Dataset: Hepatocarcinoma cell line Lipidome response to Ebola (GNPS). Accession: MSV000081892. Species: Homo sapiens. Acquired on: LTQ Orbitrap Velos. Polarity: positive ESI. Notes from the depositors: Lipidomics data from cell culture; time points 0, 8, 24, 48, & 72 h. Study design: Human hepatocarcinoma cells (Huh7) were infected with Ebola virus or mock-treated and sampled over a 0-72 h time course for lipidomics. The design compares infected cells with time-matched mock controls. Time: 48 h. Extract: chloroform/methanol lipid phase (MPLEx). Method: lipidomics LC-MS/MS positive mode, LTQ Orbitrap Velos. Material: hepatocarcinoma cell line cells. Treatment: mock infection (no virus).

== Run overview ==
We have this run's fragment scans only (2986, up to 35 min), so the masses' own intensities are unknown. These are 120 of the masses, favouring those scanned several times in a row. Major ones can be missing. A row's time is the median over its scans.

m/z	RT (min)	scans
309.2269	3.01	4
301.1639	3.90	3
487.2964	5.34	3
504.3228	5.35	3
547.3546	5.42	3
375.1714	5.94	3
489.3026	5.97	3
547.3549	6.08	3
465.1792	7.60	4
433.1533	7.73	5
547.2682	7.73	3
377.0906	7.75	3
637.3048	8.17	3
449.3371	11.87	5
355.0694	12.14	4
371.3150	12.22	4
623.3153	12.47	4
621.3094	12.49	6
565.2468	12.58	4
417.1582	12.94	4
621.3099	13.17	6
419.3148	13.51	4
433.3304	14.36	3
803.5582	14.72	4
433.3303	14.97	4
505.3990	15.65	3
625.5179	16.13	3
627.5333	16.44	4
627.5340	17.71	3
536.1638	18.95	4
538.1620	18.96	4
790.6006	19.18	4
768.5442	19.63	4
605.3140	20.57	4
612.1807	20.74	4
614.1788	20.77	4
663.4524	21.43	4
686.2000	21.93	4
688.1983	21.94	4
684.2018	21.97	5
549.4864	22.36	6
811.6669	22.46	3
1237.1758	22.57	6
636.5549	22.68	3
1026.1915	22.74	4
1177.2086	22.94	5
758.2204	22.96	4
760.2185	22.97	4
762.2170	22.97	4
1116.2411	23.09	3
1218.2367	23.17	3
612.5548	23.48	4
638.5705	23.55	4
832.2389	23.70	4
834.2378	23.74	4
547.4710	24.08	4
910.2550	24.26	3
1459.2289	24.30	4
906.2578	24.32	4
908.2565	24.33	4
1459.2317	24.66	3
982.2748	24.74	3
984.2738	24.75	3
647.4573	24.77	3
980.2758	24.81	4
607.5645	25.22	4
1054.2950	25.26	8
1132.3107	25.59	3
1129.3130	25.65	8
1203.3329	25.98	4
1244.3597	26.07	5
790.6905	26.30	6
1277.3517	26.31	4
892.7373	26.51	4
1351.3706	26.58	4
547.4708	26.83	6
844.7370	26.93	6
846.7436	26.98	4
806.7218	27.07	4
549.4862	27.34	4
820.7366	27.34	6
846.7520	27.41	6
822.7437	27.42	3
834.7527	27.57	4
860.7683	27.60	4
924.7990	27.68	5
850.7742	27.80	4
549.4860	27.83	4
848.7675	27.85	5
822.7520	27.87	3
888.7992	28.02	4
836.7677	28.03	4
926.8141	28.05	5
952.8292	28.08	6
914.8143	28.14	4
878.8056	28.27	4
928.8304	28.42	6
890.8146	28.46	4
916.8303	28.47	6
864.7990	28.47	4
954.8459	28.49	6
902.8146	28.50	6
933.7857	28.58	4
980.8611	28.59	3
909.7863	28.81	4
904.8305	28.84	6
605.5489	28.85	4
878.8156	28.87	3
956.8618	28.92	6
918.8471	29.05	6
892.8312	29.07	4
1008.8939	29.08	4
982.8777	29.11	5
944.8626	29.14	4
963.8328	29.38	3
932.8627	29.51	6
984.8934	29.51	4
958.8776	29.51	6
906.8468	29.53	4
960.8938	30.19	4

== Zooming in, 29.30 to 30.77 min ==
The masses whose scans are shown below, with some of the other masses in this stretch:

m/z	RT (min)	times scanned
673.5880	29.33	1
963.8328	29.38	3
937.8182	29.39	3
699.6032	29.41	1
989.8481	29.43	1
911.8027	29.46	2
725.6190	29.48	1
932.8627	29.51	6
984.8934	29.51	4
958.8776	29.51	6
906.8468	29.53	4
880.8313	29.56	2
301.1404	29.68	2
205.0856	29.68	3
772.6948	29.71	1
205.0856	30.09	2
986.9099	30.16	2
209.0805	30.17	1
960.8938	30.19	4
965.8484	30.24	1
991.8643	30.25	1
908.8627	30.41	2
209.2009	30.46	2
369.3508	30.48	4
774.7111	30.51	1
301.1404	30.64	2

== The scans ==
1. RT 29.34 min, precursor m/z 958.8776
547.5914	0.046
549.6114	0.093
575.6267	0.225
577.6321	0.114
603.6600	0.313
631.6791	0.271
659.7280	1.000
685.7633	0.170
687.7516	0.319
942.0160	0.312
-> Composition C61H116NO6+; not identified further. A better scan would help confirm this.

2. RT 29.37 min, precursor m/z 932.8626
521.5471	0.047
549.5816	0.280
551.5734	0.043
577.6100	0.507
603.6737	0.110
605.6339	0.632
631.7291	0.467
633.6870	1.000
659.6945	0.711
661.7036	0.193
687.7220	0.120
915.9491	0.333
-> Tentative composition C59H114NO6+.

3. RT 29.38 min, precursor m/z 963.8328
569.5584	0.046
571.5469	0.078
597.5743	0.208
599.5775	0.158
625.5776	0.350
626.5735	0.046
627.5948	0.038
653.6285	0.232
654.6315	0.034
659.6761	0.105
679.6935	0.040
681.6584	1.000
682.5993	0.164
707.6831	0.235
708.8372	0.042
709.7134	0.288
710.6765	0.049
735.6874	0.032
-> Tentative composition C61H112NaO6+. A better scan would help confirm this.

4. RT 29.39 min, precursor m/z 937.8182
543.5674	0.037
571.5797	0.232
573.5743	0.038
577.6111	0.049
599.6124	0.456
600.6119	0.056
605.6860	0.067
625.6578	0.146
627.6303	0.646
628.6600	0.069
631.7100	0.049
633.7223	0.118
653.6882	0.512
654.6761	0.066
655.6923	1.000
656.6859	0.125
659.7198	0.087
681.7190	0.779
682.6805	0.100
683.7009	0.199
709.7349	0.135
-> Composition C59H110NaO6+; not identified further. A better scan would help confirm this.

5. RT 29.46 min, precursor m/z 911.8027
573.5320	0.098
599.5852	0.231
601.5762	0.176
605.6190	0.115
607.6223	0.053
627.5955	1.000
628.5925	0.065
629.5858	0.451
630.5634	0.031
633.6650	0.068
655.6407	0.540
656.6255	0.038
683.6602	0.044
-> Tentative composition C57H108NaO6+. A better scan would help confirm this.

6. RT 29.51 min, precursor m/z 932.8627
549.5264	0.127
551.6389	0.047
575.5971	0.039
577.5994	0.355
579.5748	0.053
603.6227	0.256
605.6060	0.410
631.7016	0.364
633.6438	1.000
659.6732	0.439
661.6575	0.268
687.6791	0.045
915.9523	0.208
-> Tentative composition C59H114NO6+.

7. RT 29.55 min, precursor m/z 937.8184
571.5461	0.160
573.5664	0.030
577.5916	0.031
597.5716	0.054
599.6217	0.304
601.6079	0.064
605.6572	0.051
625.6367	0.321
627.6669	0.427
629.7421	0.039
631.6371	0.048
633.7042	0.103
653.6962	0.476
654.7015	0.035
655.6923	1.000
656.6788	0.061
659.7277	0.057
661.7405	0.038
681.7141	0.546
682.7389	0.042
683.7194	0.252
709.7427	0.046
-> Composition C59H110NaO6+; not identified further. A better scan would help confirm this.

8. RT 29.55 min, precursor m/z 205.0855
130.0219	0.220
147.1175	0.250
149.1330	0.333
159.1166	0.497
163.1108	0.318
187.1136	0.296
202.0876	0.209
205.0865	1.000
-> Tentative composition C12H13O3+. A better scan would help confirm this.

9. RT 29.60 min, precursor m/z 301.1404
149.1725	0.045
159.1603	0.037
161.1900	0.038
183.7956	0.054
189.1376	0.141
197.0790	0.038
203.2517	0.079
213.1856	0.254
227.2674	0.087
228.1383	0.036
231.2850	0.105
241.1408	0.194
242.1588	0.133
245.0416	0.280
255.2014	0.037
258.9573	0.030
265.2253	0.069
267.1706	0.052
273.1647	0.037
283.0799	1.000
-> Tentative composition C16H22NaO4+. A better scan would help confirm this. Much of the strong signal is not assigned to this ion.

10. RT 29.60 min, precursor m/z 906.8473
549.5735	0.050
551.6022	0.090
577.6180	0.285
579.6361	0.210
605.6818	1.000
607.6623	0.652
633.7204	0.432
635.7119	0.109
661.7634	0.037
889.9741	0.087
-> Tentative composition C57H112NO6+. Confidence 0.76.

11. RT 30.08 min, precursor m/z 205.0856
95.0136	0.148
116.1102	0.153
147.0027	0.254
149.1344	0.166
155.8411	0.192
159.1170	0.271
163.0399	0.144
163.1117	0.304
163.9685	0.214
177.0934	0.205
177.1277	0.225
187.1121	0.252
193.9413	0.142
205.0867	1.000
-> Tentative composition C12H13O3+. A better scan would help confirm this.

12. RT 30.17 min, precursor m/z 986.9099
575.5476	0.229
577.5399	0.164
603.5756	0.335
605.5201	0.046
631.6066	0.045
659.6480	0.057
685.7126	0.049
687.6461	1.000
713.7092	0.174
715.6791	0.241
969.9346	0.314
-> Tentative composition C63H120NO6+. A better scan would help confirm this.

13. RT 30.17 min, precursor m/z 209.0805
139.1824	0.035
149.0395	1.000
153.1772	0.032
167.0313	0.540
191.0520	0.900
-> Likely calcium adduct ion: CaC5H17N2O4+. A better scan would help confirm this. Confidence 0.73.

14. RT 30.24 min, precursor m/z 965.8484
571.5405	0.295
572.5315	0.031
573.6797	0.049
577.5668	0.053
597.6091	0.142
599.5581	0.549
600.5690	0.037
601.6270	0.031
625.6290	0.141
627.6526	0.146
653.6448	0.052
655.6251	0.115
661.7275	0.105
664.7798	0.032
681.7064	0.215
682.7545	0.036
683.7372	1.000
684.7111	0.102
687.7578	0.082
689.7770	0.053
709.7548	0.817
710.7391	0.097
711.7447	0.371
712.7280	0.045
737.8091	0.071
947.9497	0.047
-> Composition C61H114NaO6+; not identified further. A better scan would help confirm this.

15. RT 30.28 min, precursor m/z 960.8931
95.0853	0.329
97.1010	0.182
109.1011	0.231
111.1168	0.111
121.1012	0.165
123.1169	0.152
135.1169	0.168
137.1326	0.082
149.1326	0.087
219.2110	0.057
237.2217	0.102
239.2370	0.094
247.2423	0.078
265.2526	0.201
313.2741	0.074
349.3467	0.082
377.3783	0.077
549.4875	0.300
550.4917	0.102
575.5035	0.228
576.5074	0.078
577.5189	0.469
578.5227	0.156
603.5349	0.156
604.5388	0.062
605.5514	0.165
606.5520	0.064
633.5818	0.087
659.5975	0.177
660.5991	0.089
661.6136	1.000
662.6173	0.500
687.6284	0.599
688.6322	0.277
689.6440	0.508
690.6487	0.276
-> triacylglycerol; TG 58:2; C61H114O6; [M+NH4]+.
Peak formulas, by exact mass:
95.0853 C7H11+
97.1010 C7H13+
109.1011 C8H13+
111.1168 C8H15+
121.1012 C9H13+
123.1169 C9H15+
135.1169 C10H15+
137.1326 C10H17+
149.1326 C11H17+
219.2110 C16H27+
237.2217 C16H29O+
239.2370 C16H31O+
247.2423 C18H31+
265.2526 C18H33O+
313.2741 C19H37O3+
349.3467 C24H45O+
377.3783 C26H49O+
549.4875 C35H65O4+
575.5035 C37H67O4+
577.5189 C37H69O4+
603.5349 C39H71O4+
605.5514 C39H73O4+
633.5818 C41H77O4+
659.5975 C43H79O4+
661.6136 C43H81O4+
687.6284 C45H83O4+
689.6440 C45H85O4+

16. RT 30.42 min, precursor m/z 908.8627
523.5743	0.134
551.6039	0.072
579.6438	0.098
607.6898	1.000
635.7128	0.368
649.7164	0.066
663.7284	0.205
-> Tentative composition C57H114NO6+. Much of the strong signal is not assigned to this ion.

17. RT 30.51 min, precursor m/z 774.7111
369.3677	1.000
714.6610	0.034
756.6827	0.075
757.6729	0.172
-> Tentative composition C53H92NO2+. A better scan would help confirm this. Much of the strong signal is not assigned to this ion.

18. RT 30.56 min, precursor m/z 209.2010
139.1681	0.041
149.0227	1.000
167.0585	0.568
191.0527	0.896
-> Likely siloxane background ion. A better scan would help confirm this. Confidence 0.84.

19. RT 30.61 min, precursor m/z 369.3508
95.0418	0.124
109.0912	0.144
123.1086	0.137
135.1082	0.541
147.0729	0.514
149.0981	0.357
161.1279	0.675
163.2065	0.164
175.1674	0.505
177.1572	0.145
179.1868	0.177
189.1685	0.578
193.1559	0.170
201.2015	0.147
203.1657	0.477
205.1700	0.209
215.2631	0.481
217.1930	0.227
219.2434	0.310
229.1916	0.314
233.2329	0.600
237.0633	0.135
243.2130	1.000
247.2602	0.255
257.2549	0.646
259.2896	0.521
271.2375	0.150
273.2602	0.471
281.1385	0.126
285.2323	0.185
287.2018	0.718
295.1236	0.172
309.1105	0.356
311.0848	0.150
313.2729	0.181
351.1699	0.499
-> Composition C27H45+; not identified further. A better scan would help confirm this. Much of the strong signal is not assigned to this ion.

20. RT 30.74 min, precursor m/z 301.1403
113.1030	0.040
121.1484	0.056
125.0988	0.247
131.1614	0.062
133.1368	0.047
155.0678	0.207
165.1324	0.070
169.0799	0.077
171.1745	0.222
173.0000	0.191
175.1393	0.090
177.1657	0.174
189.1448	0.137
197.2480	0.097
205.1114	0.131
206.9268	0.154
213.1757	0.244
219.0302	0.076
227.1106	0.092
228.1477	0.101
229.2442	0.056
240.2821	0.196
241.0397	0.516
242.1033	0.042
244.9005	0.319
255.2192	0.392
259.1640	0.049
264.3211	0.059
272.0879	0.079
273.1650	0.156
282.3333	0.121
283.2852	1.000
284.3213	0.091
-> Tentative composition C16H22NaO4+. A better scan would help confirm this. Much of the strong signal is not assigned to this ion.

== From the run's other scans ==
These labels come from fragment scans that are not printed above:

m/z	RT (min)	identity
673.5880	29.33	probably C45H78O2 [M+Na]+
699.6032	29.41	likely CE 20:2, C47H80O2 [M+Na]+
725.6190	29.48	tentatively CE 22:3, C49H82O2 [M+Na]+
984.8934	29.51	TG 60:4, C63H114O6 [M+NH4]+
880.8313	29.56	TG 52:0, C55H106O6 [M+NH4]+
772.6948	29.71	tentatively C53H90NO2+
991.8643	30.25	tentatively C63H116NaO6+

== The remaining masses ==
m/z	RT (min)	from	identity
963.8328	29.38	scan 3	tentatively C61H112NaO6+
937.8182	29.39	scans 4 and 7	probably C59H110NaO6+
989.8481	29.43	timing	probably [M+Na]+ of the molecule that gives 984.8934 (TG 60:4)
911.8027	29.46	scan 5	tentatively C57H108NaO6+
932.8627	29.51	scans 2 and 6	tentatively C59H114NO6+
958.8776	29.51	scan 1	probably C61H116NO6+
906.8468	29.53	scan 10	tentatively C57H112NO6+
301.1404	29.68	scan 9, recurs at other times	tentatively C16H22NaO4+ (the spectrum may be mixed) (perhaps background, or a peak's tail)
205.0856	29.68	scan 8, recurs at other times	tentatively C12H13O3+ (perhaps background, or a peak's tail)
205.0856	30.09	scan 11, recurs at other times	tentatively C12H13O3+ (perhaps background, or a peak's tail)
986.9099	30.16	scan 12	tentatively C63H120NO6+
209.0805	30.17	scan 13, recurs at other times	probably a calcium adduct ion (perhaps background, or a peak's tail)
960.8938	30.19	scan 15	TG 58:2, C61H114O6 [M+NH4]+
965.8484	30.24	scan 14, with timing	probably [M+Na]+ of the molecule that gives 960.8938 (TG 58:2)
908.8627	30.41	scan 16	tentatively C57H114NO6+ (the spectrum may be mixed)
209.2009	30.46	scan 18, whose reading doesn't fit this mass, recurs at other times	unassigned (perhaps background, or a peak's tail)
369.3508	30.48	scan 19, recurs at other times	probably C27H45+ (the spectrum may be mixed) (perhaps background, or a peak's tail)
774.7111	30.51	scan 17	tentatively C53H92NO2+ (the spectrum may be mixed)
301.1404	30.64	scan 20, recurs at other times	tentatively C16H22NaO4+ (the spectrum may be mixed) (perhaps background, or a peak's tail)

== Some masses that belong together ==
- At 29.51 min, 2 masses probably come from one molecule, TG 60:4 (C63H114O6): 984.8934 [M+NH4]+ and 989.8481 [M+Na]+.
- At 30.19 min, 2 masses probably come from one molecule, TG 58:2 (C61H114O6): 960.8938 [M+NH4]+ and 965.8484 [M+Na]+.